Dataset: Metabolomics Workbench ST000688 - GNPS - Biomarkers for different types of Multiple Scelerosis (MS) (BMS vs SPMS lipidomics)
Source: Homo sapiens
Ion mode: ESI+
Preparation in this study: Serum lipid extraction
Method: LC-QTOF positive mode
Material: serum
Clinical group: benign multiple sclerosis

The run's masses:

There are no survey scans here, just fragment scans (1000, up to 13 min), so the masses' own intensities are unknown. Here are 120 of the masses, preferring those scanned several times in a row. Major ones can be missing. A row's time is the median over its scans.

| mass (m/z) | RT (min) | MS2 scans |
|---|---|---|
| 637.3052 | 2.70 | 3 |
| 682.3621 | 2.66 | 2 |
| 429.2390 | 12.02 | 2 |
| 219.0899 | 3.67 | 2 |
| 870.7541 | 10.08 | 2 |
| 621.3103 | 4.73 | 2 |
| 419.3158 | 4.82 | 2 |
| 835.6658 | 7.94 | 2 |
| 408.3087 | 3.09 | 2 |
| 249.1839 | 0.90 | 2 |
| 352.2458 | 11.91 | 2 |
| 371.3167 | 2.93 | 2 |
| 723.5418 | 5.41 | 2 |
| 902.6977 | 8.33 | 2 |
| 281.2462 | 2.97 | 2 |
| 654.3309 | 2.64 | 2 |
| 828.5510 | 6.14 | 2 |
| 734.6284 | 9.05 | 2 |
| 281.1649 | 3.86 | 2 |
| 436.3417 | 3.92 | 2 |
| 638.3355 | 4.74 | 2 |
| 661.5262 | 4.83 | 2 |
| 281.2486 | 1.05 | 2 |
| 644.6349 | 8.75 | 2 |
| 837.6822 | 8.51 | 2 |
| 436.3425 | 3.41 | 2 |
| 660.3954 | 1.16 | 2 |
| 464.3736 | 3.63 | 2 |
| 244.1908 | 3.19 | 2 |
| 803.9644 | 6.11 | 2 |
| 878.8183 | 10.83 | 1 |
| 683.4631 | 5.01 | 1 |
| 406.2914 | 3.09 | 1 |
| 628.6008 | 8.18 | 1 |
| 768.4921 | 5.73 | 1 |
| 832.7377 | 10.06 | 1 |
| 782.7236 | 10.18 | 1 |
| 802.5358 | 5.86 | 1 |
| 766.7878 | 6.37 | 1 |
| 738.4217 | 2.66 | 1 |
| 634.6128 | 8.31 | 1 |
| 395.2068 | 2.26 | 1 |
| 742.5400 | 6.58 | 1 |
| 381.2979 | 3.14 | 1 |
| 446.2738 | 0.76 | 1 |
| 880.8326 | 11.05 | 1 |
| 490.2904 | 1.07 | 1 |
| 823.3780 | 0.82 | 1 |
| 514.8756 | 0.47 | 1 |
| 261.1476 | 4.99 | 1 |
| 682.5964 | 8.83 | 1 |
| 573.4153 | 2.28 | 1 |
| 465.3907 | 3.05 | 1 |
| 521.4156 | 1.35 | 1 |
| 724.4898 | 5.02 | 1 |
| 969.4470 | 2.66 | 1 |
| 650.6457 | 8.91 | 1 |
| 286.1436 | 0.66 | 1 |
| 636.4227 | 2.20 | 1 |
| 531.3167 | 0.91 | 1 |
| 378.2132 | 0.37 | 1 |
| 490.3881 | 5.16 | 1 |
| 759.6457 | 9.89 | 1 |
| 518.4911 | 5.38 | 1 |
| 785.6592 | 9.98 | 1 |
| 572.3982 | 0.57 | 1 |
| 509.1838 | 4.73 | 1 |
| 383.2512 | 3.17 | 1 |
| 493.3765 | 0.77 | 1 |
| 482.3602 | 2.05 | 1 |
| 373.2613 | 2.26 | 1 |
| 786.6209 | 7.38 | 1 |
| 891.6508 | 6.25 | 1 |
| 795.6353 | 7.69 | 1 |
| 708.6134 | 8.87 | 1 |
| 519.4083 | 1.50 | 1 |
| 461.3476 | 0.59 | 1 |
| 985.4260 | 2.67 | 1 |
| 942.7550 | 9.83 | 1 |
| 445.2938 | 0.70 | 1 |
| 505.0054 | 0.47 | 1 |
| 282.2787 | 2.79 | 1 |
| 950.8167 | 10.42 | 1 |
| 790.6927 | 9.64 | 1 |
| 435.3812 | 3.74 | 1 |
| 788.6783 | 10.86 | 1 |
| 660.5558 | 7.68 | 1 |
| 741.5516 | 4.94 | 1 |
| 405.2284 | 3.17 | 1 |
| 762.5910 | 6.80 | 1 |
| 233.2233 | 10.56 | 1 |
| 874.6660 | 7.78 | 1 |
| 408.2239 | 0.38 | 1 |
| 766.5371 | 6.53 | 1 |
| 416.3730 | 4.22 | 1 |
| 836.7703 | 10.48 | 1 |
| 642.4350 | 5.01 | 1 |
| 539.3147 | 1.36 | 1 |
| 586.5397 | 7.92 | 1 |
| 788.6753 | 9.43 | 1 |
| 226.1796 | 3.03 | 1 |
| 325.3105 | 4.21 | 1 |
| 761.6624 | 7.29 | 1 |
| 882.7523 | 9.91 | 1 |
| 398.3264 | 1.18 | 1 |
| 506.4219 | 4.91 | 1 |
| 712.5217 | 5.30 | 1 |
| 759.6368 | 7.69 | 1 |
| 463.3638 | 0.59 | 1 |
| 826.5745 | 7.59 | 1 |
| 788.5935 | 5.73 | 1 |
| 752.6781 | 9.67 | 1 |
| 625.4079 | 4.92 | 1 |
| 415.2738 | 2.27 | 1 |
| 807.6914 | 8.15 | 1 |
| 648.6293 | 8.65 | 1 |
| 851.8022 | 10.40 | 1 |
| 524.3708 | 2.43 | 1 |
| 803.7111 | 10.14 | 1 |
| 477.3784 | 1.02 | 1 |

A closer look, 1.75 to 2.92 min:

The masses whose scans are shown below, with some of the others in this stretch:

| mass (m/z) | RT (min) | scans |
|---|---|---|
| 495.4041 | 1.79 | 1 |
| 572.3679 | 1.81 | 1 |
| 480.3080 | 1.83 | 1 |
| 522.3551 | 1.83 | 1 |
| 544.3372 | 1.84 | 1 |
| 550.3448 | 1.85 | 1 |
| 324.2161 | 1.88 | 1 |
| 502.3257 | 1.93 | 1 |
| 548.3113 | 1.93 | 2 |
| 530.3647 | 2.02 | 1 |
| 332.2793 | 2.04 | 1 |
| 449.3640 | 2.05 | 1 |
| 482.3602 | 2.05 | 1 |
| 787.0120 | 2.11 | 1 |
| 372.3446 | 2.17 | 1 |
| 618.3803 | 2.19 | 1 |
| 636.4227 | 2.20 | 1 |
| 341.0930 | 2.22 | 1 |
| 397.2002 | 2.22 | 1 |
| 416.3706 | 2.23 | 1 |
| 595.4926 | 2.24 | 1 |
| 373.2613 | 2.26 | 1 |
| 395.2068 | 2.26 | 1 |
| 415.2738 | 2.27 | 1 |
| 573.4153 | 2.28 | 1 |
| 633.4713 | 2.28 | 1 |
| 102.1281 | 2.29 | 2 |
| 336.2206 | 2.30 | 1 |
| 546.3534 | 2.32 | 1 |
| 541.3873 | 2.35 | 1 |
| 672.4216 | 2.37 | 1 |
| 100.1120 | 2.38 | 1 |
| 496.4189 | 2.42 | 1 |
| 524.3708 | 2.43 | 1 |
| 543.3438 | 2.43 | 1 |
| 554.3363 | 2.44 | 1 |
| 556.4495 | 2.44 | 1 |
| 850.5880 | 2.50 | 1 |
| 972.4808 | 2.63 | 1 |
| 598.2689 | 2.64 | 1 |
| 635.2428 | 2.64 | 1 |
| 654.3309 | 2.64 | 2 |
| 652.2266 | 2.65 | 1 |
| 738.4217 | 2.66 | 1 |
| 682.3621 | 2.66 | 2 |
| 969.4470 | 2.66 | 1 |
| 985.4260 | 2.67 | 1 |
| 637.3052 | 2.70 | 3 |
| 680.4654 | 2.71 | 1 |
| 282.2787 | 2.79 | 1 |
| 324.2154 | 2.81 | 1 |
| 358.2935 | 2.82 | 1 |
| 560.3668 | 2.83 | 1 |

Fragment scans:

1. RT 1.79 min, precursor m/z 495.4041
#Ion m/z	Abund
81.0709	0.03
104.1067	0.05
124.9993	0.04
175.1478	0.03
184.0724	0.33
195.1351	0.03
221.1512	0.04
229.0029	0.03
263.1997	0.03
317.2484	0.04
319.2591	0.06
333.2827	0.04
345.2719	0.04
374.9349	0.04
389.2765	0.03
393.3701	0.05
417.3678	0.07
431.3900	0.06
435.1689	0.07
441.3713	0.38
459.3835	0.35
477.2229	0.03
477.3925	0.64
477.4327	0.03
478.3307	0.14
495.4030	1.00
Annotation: Neutral losses: H2O to 477.3925, 2 H2O to 459.3835, 3 H2O to 441.3713. Fragments with one fitting formula: 104.1067 C5H14NO+, 81.0709 C6H9+. No confident formula. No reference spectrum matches.

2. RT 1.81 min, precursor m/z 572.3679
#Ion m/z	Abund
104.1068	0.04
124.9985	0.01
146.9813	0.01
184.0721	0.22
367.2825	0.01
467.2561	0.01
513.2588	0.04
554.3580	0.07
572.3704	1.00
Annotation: Ion formula probably C30H55NO7P+. Confidence 0.65.
Fragment ions: 104.1068 C5H14NO+; 124.9985 C2H6O4P+; 184.0721 C5H15NO4P+; 367.2825 C22H39O4+; 554.3580 C30H53NO6P+ loss of H2O; 572.3704 precursor

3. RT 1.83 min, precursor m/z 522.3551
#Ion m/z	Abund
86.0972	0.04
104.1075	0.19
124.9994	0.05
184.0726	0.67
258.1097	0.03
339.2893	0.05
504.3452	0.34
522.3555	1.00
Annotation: lysophosphatidylcholine; LPC 18:1; C26H52NO7P; [M+H]+. Double-bond position and branching are not determined.
Fragment ions: 86.0972 C5H12N+; 104.1075 C5H14NO+; 124.9994 C2H6O4P+; 184.0726 C5H15NO4P+; 258.1097 C8H21NO6P+; 339.2893 C21H39O3+; 504.3452 C26H51NO6P+ loss of H2O; 522.3555 precursor

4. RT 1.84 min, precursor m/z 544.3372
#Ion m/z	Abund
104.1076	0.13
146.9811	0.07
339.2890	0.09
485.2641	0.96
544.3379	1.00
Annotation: Comes out with scan 3, and together they fit one molecule, C26H52NO7P, as [M+H]+ there and [M+Na]+ here. That would make the ion C26H52NNaO7P+.
Fragment ions: 104.1076 C5H14NO+; 146.9811 C2H5NaO4P+; 339.2890 C21H39O3+; 485.2641 C23H43NaO7P+ loss of C3H9N; 544.3379 precursor

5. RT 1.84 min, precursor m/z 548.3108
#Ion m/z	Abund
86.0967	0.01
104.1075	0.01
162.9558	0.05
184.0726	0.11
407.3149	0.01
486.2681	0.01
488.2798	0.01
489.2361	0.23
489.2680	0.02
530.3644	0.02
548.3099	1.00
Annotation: Neutral losses: C3H9N to 489.2361. Fragments with one fitting formula: 104.1075 C5H14NO+, 86.0967 C5H12N+. No confident formula. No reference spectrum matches.

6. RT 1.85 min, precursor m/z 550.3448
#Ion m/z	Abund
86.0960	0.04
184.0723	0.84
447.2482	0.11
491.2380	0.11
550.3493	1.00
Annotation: Composition C27H53NO8P+; not identified further. Confidence 0.98. Likely class: Glycerophospholipids.
Fragment ions: 86.0960 C5H12N+; 184.0723 C5H15NO4P+; 447.2482 C22H40O7P+; 550.3493 precursor
Ranked candidates for C27H53NO8P [M+H]+: CCCCCCCCC=CCCCCCCCC(=O)OC(COC=O)COP(=O)(O)OCC[N+](C)(C)C: 0.07; CCCCCCCCC=CCCCCCCCC(=O)OCC(COP(=O)(O)OCC[N+](C)(C)C)OC=O: 0.06; something else: 0.87

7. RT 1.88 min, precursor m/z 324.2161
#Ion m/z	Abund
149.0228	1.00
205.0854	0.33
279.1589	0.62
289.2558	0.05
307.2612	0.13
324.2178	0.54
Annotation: Ion formula probably C18H30NO4+. The call may need more than this one scan. Confidence 0.72.
Fragment ions: 149.0228 C8H5O3+; 279.1589 C16H23O4+ loss of C2H7N; 324.2178 precursor
Ranked candidates for C18H26O4 [M+NH4]+: Dipentyl phthalate, CCCCCOC(=O)c1ccccc1C(=O)OCCCCC: 0.24; something else: 0.76

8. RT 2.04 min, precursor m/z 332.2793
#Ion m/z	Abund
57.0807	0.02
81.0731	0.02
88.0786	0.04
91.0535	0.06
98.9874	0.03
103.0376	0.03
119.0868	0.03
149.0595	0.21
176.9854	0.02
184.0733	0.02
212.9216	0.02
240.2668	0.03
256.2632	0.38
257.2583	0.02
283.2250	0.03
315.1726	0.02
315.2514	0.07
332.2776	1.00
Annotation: Neutral losses: NH3 to 315.2514. Candidate ion formulas, none certain: C18H38NO4+ 0.88. Assuming C18H38NO4+: assigned ions: 315.2514 C18H35O4+, 283.2250 C17H31O3+, 256.2632 C16H34NO+, 240.2668 C16H34N+, 91.0535 C7H7+. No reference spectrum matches.

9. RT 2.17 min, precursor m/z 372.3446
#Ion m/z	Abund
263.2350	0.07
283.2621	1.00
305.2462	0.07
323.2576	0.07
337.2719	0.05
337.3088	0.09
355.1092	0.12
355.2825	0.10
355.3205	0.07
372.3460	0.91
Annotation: Composition C22H46NO3+; not identified further. Confidence 0.97.
Fragment ions: 283.2621 C18H35O2+ loss of C4H11NO; 337.3088 C22H41O2+ loss of H2O + NH3; 355.3205 C22H43O3+ loss of NH3; 372.3460 precursor

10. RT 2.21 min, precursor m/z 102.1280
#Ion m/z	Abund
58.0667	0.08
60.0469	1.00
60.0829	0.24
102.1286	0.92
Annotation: Ion formula probably C6H16N+.

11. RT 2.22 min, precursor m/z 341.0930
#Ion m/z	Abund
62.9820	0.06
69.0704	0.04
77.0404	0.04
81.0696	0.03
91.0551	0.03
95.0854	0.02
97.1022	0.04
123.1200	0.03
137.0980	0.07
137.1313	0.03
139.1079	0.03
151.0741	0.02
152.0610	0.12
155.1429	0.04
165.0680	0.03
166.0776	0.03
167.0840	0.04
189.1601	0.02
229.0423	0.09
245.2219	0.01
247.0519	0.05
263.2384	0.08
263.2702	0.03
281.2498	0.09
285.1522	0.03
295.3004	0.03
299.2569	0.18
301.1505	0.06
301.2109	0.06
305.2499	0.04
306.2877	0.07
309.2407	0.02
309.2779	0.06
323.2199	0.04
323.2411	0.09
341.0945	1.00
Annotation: Ion formula probably C19H18O4P+.

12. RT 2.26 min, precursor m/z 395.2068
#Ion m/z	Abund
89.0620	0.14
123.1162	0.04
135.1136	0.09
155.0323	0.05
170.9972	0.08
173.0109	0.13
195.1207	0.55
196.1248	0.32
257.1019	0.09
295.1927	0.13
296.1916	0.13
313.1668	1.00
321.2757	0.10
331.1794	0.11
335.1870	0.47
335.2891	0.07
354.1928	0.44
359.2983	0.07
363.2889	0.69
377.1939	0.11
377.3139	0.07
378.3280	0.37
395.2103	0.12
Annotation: Neutral losses: H2O to 377.1939, C2H4O2 to 335.1870. No confident formula. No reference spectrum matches.

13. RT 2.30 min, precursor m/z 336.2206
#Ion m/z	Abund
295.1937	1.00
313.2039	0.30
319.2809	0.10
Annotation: Candidate ion formulas, none certain: C16H34NO4S+ 0.14. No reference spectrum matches.

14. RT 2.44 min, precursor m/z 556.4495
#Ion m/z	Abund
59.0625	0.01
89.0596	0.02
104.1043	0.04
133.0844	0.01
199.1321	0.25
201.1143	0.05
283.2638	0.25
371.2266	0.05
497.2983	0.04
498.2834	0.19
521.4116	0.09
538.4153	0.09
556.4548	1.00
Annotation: Neutral losses: H2O + NH3 to 521.4116. Fragments with one fitting formula: 89.0596 C4H9O2+. No confident formula. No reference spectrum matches.

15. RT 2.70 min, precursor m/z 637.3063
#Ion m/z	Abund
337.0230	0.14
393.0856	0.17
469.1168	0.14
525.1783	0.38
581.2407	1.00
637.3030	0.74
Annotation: Ion formula probably C33H51O8P2+. This ion alone may not settle the call. Confidence 0.75.
Fragment ions: 393.0856 C15H23O8P2+; 469.1168 C21H27O8P2+; 525.1783 C25H35O8P2+; 581.2407 C29H43O8P2+ loss of C4H8; 637.3030 precursor

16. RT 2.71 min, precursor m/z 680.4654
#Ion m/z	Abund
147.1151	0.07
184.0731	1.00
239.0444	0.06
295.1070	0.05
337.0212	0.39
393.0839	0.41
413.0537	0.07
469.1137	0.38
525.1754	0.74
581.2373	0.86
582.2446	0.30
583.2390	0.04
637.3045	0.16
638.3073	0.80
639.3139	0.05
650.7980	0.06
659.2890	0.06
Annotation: Level 3: PC O-30:6 | C38H66NO7P | [M+H]+.
Fragment ions: 184.0731 C5H15NO4P+; 295.1070 C15H20O4P+

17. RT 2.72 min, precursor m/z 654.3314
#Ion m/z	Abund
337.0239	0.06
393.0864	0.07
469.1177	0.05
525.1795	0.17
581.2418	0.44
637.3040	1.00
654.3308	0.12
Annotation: [M+NH4]+ of C33H50O8P2; best candidate, uncertain: CC(C)(C)c1ccc(OP2(=O)OCC3(CO2)COP(=O)(Oc2ccc(C(C)(C)C)cc2C(C)(C)C)OC3)c(C(C)(C)C)c1. Confidence 0.63.
Fragment ions: 393.0864 C15H23O8P2+; 469.1177 C21H27O8P2+; 525.1795 C25H35O8P2+; 581.2418 C29H43O8P2+ loss of C4H11N; 637.3040 C33H51O8P2+ loss of NH3; 654.3308 precursor
Ranked candidates for C33H50O8P2 [M+NH4]+: CC(C)(C)c1ccc(OP2(=O)OCC3(CO2)COP(=O)(Oc2ccc(C(C)(C)C)cc2C(C)(C)C)OC3)c(C(C)(C)C)c1: 0.63; something else: 0.37

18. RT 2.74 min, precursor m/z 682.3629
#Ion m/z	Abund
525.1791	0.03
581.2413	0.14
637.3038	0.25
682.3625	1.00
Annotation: Neutral losses: C2H7N to 637.3038. Candidate ion formulas, none certain: C31H56NO15+ 0.35. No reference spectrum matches.

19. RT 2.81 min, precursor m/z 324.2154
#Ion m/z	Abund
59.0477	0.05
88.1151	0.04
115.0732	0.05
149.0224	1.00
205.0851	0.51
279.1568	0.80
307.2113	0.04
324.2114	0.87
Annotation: Neutral losses: C2H7N to 279.1568. Candidate ion formulas, none certain: C18H30NO4+ 0.37. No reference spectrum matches.

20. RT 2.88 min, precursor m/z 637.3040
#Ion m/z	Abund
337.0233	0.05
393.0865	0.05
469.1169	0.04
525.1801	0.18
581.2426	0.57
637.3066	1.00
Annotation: Elutes with scan 17, and together they fit one molecule, C33H50O8P2, as [M+NH4]+ there and [M+H]+ here. The ion is then C33H51O8P2+.
Fragment ions: 393.0865 C15H23O8P2+; 469.1169 C21H27O8P2+; 525.1801 C25H35O8P2+; 581.2426 C29H43O8P2+ loss of C4H8; 637.3066 precursor

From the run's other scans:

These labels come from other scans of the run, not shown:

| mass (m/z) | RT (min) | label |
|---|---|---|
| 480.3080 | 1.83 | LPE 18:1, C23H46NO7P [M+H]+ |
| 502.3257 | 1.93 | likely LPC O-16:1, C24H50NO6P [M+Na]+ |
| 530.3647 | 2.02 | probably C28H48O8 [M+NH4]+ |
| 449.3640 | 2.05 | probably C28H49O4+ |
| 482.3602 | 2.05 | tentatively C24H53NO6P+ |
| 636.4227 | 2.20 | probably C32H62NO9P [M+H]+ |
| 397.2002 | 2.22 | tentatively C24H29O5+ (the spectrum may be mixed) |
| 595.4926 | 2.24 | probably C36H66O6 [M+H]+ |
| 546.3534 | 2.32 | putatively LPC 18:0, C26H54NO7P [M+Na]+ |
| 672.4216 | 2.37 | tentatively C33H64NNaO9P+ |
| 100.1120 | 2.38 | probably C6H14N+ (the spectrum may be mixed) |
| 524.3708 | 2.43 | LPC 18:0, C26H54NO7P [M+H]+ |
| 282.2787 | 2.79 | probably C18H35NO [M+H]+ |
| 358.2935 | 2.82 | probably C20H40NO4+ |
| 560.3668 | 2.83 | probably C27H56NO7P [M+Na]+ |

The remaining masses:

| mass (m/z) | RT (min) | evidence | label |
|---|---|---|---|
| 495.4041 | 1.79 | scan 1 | unassigned |
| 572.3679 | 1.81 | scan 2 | tentatively C30H55NO7P+ |
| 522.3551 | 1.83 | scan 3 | LPC 18:1, C26H52NO7P [M+H]+ |
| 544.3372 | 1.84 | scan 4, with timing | probably [M+Na]+ of the molecule that gives 522.3551 (LPC 18:1) |
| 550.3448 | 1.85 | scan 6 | C27H53NO8P+ |
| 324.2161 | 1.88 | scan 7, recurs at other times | tentatively C18H30NO4+ (perhaps background, or a peak's tail) |
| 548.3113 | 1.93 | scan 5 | unassigned |
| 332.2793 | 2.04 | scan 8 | unassigned |
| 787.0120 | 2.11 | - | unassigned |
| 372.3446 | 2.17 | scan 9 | C22H46NO3+ |
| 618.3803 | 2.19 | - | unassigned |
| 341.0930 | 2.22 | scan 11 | tentatively C19H18O4P+ |
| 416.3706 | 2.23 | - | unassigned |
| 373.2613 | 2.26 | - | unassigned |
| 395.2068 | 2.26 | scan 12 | unassigned |
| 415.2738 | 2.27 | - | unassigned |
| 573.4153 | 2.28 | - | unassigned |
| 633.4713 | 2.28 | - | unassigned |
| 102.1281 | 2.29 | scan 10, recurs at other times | tentatively C6H16N+ (perhaps background, or a peak's tail) |
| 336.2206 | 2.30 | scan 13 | unassigned |
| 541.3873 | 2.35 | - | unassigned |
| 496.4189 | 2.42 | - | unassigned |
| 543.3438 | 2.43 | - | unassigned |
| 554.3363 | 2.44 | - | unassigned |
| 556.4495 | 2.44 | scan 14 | unassigned |
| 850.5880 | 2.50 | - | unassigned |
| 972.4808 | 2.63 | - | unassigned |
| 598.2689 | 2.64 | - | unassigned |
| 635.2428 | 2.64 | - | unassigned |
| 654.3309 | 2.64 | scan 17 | tentatively CC(C)(C)c1ccc(OP2(=O)OCC3(CO2)COP(=O)(Oc2ccc(C(C)(C)C)cc2C(C)(C)C)OC3)c(C(C)(C)C)c1, C33H50O8P2 [M+NH4]+, usually a lab contaminant |
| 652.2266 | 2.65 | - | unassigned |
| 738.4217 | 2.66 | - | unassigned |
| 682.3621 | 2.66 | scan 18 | unassigned |
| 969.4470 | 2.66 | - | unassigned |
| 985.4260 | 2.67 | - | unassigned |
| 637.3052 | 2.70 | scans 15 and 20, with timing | probably [M+H]+ of the molecule that gives 654.3309 (C33H50O8P2), usually a lab contaminant |
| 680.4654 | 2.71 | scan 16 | PC O-30:6, C38H66NO7P [M+H]+ |
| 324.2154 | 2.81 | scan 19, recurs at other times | unassigned (perhaps background, or a peak's tail) |

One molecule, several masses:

- At 1.83 min, 2 masses probably come from one molecule, LPC 18:1 (C26H52NO7P): 522.3551 [M+H]+ and 544.3372 [M+Na]+.
- At 2.64 min, 2 masses probably come from one molecule, tentatively CC(C)(C)c1ccc(OP2(=O)OCC3(CO2)COP(=O)(Oc2ccc(C(C)(C)C)cc2C(C)(C)C)OC3)c(C(C)(C)C)c1 (C33H50O8P2), usually a lab contaminant: 654.3309 [M+NH4]+ and 637.3052 [M+H]+.